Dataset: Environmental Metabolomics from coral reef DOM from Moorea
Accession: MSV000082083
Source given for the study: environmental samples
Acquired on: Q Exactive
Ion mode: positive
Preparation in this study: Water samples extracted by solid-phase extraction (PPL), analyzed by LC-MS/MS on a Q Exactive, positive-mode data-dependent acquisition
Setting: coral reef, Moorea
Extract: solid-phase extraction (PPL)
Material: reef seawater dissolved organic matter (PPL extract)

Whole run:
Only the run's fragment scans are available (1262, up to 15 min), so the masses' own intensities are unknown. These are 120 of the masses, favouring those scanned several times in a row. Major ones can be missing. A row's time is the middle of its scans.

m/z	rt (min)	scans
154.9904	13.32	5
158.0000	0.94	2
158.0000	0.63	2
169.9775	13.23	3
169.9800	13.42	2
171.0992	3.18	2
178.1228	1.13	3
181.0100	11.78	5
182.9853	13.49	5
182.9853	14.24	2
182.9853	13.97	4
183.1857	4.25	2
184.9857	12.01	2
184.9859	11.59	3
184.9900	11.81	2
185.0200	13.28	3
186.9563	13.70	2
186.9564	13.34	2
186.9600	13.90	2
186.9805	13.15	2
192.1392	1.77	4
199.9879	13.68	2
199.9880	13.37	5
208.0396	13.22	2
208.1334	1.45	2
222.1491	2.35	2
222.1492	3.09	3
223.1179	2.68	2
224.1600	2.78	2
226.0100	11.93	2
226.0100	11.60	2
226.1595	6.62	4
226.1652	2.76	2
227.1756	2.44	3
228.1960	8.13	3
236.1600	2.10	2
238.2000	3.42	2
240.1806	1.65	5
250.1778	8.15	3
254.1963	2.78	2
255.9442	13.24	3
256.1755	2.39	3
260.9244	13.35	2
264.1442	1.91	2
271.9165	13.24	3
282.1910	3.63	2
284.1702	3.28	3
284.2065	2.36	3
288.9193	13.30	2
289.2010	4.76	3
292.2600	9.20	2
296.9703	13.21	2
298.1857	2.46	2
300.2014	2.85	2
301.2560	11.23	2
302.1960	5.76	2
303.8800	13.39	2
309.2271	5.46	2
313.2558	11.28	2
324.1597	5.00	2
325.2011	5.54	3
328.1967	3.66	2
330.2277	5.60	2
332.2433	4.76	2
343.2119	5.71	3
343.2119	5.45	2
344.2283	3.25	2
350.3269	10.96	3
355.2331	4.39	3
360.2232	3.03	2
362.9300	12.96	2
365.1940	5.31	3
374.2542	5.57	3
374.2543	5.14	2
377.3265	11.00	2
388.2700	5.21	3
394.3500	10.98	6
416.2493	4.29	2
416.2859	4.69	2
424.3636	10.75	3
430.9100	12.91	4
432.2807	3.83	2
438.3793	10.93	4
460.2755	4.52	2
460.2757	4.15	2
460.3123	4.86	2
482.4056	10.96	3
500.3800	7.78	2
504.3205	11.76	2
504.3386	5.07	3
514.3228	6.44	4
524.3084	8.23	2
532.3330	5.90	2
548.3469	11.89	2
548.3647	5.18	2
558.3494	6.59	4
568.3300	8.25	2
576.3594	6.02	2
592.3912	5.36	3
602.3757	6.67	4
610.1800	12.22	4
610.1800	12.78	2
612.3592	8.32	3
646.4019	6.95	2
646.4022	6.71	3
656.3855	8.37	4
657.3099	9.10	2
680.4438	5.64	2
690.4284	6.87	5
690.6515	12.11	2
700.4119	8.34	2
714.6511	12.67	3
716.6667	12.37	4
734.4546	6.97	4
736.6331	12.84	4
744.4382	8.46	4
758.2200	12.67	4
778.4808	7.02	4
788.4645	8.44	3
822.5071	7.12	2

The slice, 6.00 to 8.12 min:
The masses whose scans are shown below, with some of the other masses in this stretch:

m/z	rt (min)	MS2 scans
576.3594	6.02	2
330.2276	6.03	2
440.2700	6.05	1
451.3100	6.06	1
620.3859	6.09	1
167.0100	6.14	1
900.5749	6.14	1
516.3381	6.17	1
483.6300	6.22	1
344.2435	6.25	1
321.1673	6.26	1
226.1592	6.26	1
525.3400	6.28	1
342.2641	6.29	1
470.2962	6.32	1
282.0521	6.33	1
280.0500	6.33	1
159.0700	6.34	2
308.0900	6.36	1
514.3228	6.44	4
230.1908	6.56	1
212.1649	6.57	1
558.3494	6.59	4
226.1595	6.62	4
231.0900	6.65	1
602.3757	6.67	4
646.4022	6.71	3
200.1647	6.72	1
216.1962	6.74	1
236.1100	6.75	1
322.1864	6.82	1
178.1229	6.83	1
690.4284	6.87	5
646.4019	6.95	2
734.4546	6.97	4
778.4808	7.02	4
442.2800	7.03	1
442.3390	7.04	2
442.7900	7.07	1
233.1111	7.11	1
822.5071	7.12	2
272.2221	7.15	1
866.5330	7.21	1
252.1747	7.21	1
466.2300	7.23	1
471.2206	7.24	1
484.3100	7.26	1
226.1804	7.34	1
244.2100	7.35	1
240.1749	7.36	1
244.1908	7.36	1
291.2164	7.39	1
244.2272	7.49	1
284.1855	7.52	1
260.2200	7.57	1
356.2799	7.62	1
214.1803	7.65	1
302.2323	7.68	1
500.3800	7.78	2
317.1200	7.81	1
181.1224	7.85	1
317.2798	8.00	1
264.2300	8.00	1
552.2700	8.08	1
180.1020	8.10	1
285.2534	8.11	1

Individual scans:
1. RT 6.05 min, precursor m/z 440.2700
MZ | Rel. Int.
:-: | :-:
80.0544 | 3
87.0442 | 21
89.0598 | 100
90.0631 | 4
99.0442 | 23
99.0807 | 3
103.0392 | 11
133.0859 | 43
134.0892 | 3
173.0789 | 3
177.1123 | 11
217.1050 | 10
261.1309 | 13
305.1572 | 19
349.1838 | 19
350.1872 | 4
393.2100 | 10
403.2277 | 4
Low-mass fragments fit 133.0859 C6H13O3+, 103.0392 C4H7O3+, 99.0442 C5H7O2+, 89.0598 C4H9O2+, 87.0442 C4H7O2+. Commonly read as 133.0859 (polyethylene glycol unit), 89.0598 (polyethylene glycol unit), though other structures fit.

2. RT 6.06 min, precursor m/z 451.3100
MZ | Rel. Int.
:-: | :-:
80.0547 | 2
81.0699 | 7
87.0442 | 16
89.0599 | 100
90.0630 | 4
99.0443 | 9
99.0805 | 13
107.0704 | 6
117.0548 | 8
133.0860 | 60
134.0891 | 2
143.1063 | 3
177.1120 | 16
Low-mass fragments fit 133.0860 C6H13O3+, 117.0548 C5H9O3+, 107.0704 C4H11O3+, 99.0805 C6H11O+, 99.0443 C5H7O2+, 89.0599 C4H9O2+, 87.0442 C4H7O2+, 81.0699 C6H9+. Commonly read as 133.0860 (polyethylene glycol unit), 89.0599 (polyethylene glycol unit), though other structures fit. Formula candidates: C23H47O6S+, score 0.09.

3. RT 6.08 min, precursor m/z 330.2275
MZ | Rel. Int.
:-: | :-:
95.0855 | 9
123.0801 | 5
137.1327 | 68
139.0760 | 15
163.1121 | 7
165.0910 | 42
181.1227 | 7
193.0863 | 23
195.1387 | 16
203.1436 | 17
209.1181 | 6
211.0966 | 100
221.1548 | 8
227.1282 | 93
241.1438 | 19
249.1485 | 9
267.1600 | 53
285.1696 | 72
C17H32NO5+; most likely C17H28O5 as [M+NH4]+. No structure assigned.
Peak formulas, by exact mass:
- 285.1696 = C15H25O5+ (C2H7N lost)
- 267.1600 = C15H23O4+
- 249.1485 = C15H21O3+
- 241.1438 = C13H21O4+ (C4H11NO lost)
- 227.1282 = C12H19O4+
- 203.1436 = C14H19O+
- 195.1387 = C12H19O2+
- 181.1227 = C11H17O2+
- 165.0910 = C10H13O2+
- 163.1121 = C11H15O+
- 139.0760 = C8H11O2+
- 137.1327 = C10H17+
- 123.0801 = C8H11O+
- 95.0855 = C7H11+

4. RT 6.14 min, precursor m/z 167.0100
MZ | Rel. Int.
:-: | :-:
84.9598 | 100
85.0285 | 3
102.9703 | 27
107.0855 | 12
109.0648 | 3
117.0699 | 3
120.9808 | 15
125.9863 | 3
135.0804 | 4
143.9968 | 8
Probably not a sample metabolite as such: calcium adduct ion, CaC3H8N2O2Na+.

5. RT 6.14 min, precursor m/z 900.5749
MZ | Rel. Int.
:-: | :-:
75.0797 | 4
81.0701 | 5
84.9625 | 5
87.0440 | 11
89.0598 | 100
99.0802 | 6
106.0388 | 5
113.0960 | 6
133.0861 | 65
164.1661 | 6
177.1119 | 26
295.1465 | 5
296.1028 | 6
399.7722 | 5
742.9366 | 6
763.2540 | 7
Tentative composition C40H86NO20+.
Peak formulas, by exact mass:
- 177.1119 = C8H17O4+
- 133.0861 = C6H13O3+
- 113.0960 = C7H13O+
- 99.0802 = C6H11O+
- 89.0598 = C4H9O2+
- 87.0440 = C4H7O2+
- 81.0701 = C6H9+
- 75.0797 = C4H11O+

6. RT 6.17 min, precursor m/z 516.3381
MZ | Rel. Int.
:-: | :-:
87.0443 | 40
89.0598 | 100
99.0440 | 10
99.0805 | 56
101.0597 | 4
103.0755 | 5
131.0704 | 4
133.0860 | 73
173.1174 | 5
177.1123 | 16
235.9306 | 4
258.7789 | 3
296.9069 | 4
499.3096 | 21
Tentative composition C23H50NO11+.
Candidates for C23H46O11 [M+NH4]+, with the chance of each:
- C=CCOCCOCCOCCOCCOCCOCCOCCOCCOCCOCCO: 0.15
- C=C(C)OCCOCCOCCOCCOCCOCCOCCOCCOCCOCCO (in silico): 0.07
- none of these: 0.78
Peak formulas, by exact mass:
- 499.3096 = C23H47O11+ (NH3 lost)
- 177.1123 = C8H17O4+
- 173.1174 = C9H17O3+
- 133.0860 = C6H13O3+
- 103.0755 = C5H11O2+
- 99.0805 = C6H11O+
- 99.0440 = C5H7O2+
- 89.0598 = C4H9O2+
- 87.0443 = C4H7O2+

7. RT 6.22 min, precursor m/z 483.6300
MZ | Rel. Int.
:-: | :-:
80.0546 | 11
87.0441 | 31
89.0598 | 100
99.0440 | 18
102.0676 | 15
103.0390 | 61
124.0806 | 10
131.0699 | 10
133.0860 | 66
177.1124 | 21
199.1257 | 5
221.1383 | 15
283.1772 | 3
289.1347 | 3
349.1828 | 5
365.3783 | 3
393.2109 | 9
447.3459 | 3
Low-mass fragments fit 133.0860 C6H13O3+, 103.0390 C4H7O3+, 99.0440 C5H7O2+, 89.0598 C4H9O2+, 87.0441 C4H7O2+. Commonly read as 133.0860 (polyethylene glycol unit), 89.0598 (polyethylene glycol unit), though other structures fit.

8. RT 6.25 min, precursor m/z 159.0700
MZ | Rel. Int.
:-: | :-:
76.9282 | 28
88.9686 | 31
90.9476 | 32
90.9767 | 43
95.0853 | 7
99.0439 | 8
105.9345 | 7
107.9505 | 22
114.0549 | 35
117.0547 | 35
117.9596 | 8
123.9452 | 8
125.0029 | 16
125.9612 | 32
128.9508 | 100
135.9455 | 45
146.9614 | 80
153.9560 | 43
Likely inorganic or metal-containing ion. A better scan would help confirm this.

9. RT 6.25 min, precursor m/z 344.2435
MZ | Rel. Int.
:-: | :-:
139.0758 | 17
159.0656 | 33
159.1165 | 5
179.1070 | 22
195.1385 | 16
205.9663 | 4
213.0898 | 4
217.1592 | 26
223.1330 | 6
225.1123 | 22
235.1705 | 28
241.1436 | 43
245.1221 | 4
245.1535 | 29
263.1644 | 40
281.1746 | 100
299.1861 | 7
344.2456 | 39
C18H34NO5+; most likely C18H30O5 as [M+NH4]+. No structure assigned.
Peak formulas, by exact mass:
- 344.2456 = C18H34NO5+ (precursor)
- 299.1861 = C16H27O5+ (C2H7N lost)
- 281.1746 = C16H25O4+
- 263.1644 = C16H23O3+
- 245.1535 = C16H21O2+
- 241.1436 = C13H21O4+
- 217.1592 = C15H21O+
- 195.1385 = C12H19O2+
- 179.1070 = C11H15O2+
- 159.1165 = C12H15+
- 159.0656 = C7H11O4+
- 139.0758 = C8H11O2+

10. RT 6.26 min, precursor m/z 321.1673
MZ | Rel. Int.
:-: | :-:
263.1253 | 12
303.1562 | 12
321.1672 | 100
C16H26NaO5+; most likely C16H26O5 as [M+Na]+. No structure assigned.
Peak formulas, by exact mass:
- 321.1672 = C16H26NaO5+ (precursor)
- 303.1562 = C16H24NaO4+ (H2O lost)
- 263.1253 = C13H20NaO4+ (C3H6O lost)

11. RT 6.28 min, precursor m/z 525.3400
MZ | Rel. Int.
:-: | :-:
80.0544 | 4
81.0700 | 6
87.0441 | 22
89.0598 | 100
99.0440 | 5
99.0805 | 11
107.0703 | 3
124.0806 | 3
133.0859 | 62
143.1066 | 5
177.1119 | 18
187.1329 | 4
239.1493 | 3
Low-mass fragments fit 133.0859 C6H13O3+, 99.0805 C6H11O+, 89.0598 C4H9O2+, 87.0441 C4H7O2+, 81.0700 C6H9+. Commonly read as 133.0859 (polyethylene glycol unit), 89.0598 (polyethylene glycol unit), though other structures fit. Formula candidates: C27H50NaO8+, score 0.25.

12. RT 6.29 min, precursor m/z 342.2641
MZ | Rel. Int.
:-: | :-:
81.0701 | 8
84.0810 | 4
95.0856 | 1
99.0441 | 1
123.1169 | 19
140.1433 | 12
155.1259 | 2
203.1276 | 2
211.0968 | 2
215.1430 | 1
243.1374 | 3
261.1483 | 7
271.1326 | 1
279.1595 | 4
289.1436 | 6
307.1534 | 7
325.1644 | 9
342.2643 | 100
Composition C19H36NO4+; not identified further. Class: Fatty Acyls.
Peak formulas, by exact mass:
- 342.2643 = C19H36NO4+ (precursor)
- 203.1276 = C10H19O4+
- 140.1433 = C9H18N+
- 123.1169 = C9H15+
- 99.0441 = C5H7O2+
- 95.0856 = C7H11+
- 84.0810 = C5H10N+
- 81.0701 = C6H9+

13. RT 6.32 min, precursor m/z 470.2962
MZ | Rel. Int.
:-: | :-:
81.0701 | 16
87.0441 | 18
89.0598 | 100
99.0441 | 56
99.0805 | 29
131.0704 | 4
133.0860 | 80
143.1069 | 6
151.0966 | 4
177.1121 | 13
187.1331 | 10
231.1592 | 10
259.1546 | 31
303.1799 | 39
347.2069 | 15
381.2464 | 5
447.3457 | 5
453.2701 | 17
C21H44NO10+; most likely C21H40O10 as [M+NH4]+. No structure assigned.
Peak formulas, by exact mass:
- 453.2701 = C21H41O10+ (NH3 lost)
- 231.1592 = C12H23O4+
- 187.1331 = C10H19O3+
- 177.1121 = C8H17O4+
- 143.1069 = C8H15O2+
- 133.0860 = C6H13O3+
- 131.0704 = C6H11O3+
- 99.0805 = C6H11O+
- 99.0441 = C5H7O2+
- 89.0598 = C4H9O2+
- 87.0441 = C4H7O2+
- 81.0701 = C6H9+

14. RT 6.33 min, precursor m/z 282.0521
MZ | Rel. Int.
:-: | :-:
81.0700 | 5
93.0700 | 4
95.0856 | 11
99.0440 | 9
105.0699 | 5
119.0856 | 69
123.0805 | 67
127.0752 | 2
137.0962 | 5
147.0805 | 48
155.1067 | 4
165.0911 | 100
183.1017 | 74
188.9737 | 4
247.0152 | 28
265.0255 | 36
Losses from the precursor: NH3 to 265.0255, H2O + NH3 to 247.0152. Low-mass fragments fit 123.0805 C8H11O+, 119.0856 C9H11+, 105.0699 C8H9+, 99.0440 C5H7O2+, 95.0856 C7H11+.

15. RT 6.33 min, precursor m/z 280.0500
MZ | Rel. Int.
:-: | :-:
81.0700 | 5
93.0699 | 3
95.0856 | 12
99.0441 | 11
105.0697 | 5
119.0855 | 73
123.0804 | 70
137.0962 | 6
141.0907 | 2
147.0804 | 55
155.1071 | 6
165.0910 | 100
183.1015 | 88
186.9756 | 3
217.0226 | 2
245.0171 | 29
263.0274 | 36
Low-mass fragments fit 123.0804 C8H11O+, 119.0855 C9H11+, 105.0697 C8H9+, 99.0441 C5H7O2+, 95.0856 C7H11+, 81.0700 C6H9+. Formula candidates: C10H16ClNO4P+, score 0.08.

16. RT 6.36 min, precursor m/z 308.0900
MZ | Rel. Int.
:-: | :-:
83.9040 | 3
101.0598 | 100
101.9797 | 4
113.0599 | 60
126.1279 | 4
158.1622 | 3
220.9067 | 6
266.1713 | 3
Low-mass fragments fit 113.0599 C6H9O2+, 101.0598 C5H9O2+.

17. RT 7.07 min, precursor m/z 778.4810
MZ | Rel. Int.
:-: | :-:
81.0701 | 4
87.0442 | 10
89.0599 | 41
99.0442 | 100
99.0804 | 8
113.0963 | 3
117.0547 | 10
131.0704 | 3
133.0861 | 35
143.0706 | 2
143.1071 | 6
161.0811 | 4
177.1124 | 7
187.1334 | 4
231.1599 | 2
C35H72NO17+; most likely C35H68O17 as [M+NH4]+. No structure assigned.
Candidates for C35H68O17 [M+NH4]+, with the chance of each:
- C#CCOCCOCCOCCOCCOCCOCCOCCOCCOCCOCCOCCOCCOCCOCCOCCOCCO: 0.16
- none of these: 0.84
Peak formulas, by exact mass:
- 177.1124 = C8H17O4+
- 143.1071 = C8H15O2+
- 133.0861 = C6H13O3+
- 117.0547 = C5H9O3+
- 99.0804 = C6H11O+
- 99.0442 = C5H7O2+
- 89.0599 = C4H9O2+
- 87.0442 = C4H7O2+

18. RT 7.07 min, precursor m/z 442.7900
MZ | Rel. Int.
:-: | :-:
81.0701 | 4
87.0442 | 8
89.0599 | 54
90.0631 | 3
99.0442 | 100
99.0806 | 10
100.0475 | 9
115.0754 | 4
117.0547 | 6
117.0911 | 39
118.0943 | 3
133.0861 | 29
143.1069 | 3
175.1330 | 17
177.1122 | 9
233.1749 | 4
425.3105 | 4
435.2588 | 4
Low-mass fragments fit 133.0861 C6H13O3+, 117.0911 C6H13O2+, 117.0547 C5H9O3+, 99.0806 C6H11O+, 99.0442 C5H7O2+, 89.0599 C4H9O2+, 87.0442 C4H7O2+. Commonly read as 133.0861 (polyethylene glycol unit), 89.0599 (polyethylene glycol unit), though other structures fit.

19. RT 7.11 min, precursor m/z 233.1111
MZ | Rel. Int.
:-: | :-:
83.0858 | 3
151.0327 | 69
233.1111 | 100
C13H17N2S+; most likely C13H16N2S as [M+H]+. No structure assigned.
Peak formulas, by exact mass:
- 233.1111 = C13H17N2S+ (precursor)
- 151.0327 = C7H7N2S+ (C6H10 lost)
- 83.0858 = C6H11+

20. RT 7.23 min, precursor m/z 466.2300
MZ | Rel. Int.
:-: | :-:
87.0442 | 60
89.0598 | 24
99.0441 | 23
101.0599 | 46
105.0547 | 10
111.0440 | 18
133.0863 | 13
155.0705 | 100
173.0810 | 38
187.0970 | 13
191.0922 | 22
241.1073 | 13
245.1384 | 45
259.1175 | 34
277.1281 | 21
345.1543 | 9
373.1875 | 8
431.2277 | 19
C20H36NO11+; most likely C20H32O11 as [M+NH4]+. No structure assigned. Class: Carboxylic acids and derivatives.
Peak formulas, by exact mass:
- 345.1543 = C16H25O8+
- 277.1281 = C12H21O7+
- 259.1175 = C12H19O6+
- 245.1384 = C12H21O5+
- 241.1073 = C12H17O5+
- 191.0922 = C8H15O5+
- 187.0970 = C9H15O4+
- 173.0810 = C8H13O4+
- 155.0705 = C8H11O3+
- 133.0863 = C6H13O3+
- 111.0440 = C6H7O2+
- 105.0547 = C4H9O3+
- 101.0599 = C5H9O2+
- 99.0441 = C5H7O2+
- 89.0598 = C4H9O2+
- 87.0442 = C4H7O2+

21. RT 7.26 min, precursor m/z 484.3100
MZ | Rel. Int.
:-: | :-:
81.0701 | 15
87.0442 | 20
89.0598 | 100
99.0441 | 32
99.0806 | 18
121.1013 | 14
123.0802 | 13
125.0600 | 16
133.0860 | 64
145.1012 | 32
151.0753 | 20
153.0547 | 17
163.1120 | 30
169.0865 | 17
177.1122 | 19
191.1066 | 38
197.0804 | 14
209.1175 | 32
C22H46NO10+; most likely C22H42O10 as [M+NH4]+. No structure assigned.
Peak formulas, by exact mass:
- 209.1175 = C12H17O3+
- 197.0804 = C10H13O4+
- 191.1066 = C12H15O2+
- 177.1122 = C8H17O4+
- 169.0865 = C9H13O3+
- 163.1120 = C11H15O+
- 153.0547 = C8H9O3+
- 151.0753 = C9H11O2+
- 145.1012 = C11H13+
- 133.0860 = C6H13O3+
- 125.0600 = C7H9O2+
- 123.0802 = C8H11O+
- 121.1013 = C9H13+
- 99.0806 = C6H11O+
- 99.0441 = C5H7O2+
- 89.0598 = C4H9O2+
- 87.0442 = C4H7O2+
- 81.0701 = C6H9+

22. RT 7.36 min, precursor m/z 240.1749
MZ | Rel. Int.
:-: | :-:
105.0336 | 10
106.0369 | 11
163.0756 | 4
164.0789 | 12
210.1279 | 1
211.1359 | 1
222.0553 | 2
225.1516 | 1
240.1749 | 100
Tentative composition C17H22N+. Another ion of the same compound would help confirm this.

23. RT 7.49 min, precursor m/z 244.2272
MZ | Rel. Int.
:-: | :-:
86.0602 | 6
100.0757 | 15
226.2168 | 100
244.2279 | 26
C14H30NO2+; most likely C14H29NO2 as [M+H]+. No structure assigned.
Peak formulas, by exact mass:
- 244.2279 = C14H30NO2+ (precursor)
- 226.2168 = C14H28NO+ (H2O lost)
- 100.0757 = C5H10NO+
- 86.0602 = C4H8NO+

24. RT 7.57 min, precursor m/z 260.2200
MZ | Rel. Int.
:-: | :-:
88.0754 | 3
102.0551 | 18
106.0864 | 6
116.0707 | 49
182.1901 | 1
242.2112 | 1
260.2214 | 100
Low-mass fragments fit 88.0754 C4H10NO+.

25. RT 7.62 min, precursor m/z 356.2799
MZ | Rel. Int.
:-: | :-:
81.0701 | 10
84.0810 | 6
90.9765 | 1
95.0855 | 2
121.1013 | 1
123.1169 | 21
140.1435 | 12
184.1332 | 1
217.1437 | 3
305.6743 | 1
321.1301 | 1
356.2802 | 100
Composition C20H38NO4+; not identified further. Class: Fatty Acyls.
Peak formulas, by exact mass:
- 356.2802 = C20H38NO4+ (precursor)
- 217.1437 = C11H21O4+
- 140.1435 = C9H18N+
- 123.1169 = C9H15+
- 95.0855 = C7H11+
- 84.0810 = C5H10N+
- 81.0701 = C6H9+

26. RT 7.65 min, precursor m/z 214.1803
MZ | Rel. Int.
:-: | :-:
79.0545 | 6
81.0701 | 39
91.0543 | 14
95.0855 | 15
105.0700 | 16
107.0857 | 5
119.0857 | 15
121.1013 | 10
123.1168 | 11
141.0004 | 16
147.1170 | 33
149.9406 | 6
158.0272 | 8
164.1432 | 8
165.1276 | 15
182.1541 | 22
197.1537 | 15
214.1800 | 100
C12H24NO2+; most likely C12H23NO2 as [M+H]+. No structure assigned.
Peak formulas, by exact mass:
- 214.1800 = C12H24NO2+ (precursor)
- 197.1537 = C12H21O2+ (NH3 lost)
- 182.1541 = C11H20NO+ (CH4O lost)
- 165.1276 = C11H17O+
- 164.1432 = C11H18N+
- 147.1170 = C11H15+
- 123.1168 = C9H15+ (C3H9NO2 lost)
- 121.1013 = C9H13+
- 119.0857 = C9H11+
- 107.0857 = C8H11+
- 105.0700 = C8H9+
- 95.0855 = C7H11+
- 91.0543 = C7H7+
- 81.0701 = C6H9+
- 79.0545 = C6H7+

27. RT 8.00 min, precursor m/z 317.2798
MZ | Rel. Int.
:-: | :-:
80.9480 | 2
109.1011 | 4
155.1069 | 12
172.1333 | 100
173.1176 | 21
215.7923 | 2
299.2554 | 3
Formula candidates: C17H37N2O3+, score 0.82. Top candidate: [M+H]+ of C17H36N2O3. Under C17H37N2O3+: peaks explained: 173.1176 C9H17O3+, 172.1333 C9H18NO2+, 155.1069 C9H15O2+.

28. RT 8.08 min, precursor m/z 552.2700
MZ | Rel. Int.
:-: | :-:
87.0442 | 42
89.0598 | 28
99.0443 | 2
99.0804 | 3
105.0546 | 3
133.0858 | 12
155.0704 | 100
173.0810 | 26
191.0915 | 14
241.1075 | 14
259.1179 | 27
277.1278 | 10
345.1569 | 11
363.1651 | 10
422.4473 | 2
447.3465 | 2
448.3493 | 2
Low-mass fragments fit 173.0810 C8H13O4+, 155.0704 C8H11O3+, 133.0858 C6H13O3+, 89.0598 C4H9O2+, 87.0442 C4H7O2+. Commonly read as 89.0598 (polyethylene glycol unit), though other structures fit.

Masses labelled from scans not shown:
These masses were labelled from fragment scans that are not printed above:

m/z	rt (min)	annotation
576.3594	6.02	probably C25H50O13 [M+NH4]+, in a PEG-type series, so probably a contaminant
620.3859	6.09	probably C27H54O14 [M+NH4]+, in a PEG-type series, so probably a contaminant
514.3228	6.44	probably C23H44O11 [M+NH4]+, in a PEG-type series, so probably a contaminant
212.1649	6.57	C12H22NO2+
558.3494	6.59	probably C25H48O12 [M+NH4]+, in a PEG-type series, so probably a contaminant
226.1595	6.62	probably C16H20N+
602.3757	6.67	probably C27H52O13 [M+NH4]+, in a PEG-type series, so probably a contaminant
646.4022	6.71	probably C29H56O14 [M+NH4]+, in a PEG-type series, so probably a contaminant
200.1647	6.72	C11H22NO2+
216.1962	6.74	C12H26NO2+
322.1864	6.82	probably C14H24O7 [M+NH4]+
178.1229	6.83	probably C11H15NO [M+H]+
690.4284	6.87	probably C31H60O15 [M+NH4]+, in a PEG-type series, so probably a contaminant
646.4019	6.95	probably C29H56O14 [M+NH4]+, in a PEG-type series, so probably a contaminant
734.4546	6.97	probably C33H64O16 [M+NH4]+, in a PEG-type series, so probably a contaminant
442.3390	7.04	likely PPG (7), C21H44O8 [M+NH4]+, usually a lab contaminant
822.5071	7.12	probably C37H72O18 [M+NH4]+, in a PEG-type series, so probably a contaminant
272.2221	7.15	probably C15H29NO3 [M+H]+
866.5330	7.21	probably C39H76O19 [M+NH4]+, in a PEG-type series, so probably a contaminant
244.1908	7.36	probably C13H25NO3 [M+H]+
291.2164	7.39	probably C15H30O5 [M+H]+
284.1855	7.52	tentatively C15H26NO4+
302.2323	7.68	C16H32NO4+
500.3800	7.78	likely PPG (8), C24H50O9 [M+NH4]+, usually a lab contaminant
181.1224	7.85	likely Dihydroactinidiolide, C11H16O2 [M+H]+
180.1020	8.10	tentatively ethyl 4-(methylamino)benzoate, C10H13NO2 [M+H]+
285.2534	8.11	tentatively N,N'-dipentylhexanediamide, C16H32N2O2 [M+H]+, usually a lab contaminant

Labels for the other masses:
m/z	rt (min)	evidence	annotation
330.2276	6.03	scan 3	probably C17H28O5 [M+NH4]+
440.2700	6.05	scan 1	unassigned
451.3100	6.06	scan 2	unassigned
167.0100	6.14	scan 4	probably a calcium adduct ion
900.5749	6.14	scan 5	tentatively C40H86NO20+
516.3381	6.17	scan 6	tentatively C23H50NO11+
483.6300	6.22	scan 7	unassigned
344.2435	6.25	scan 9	probably C18H30O5 [M+NH4]+
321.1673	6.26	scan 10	probably C16H26O5 [M+Na]+
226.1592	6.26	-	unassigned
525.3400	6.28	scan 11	unassigned
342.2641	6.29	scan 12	C19H36NO4+
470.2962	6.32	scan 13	probably C21H40O10 [M+NH4]+, in a PEG-type series, so probably a contaminant
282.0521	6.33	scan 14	unassigned
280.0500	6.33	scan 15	unassigned
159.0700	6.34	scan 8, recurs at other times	probably an inorganic or metal-containing ion (perhaps background, or a peak's tail)
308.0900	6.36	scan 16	unassigned
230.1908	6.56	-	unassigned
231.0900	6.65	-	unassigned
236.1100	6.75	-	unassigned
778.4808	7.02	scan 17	probably C35H68O17 [M+NH4]+, in a PEG-type series, so probably a contaminant
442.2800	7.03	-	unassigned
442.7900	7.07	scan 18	unassigned
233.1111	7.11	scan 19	probably C13H16N2S [M+H]+
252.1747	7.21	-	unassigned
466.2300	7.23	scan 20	probably C20H32O11 [M+NH4]+
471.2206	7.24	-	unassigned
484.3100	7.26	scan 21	probably C22H42O10 [M+NH4]+
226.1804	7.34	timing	probably [M+H-H2O]+ of the molecule that gives 244.1908 (C13H25NO3)
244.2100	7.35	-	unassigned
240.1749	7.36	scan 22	tentatively C17H22N+
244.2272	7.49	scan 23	probably C14H29NO2 [M+H]+
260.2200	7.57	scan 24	unassigned
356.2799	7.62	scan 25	C20H38NO4+
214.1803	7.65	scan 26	probably C12H23NO2 [M+H]+
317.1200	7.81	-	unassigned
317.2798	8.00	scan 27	unassigned
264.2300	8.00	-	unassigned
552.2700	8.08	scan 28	unassigned

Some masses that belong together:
- At 7.36 min, 2 masses probably come from one molecule, C13H25NO3: 244.1908 [M+H]+ and 226.1804 [M+H-H2O]+.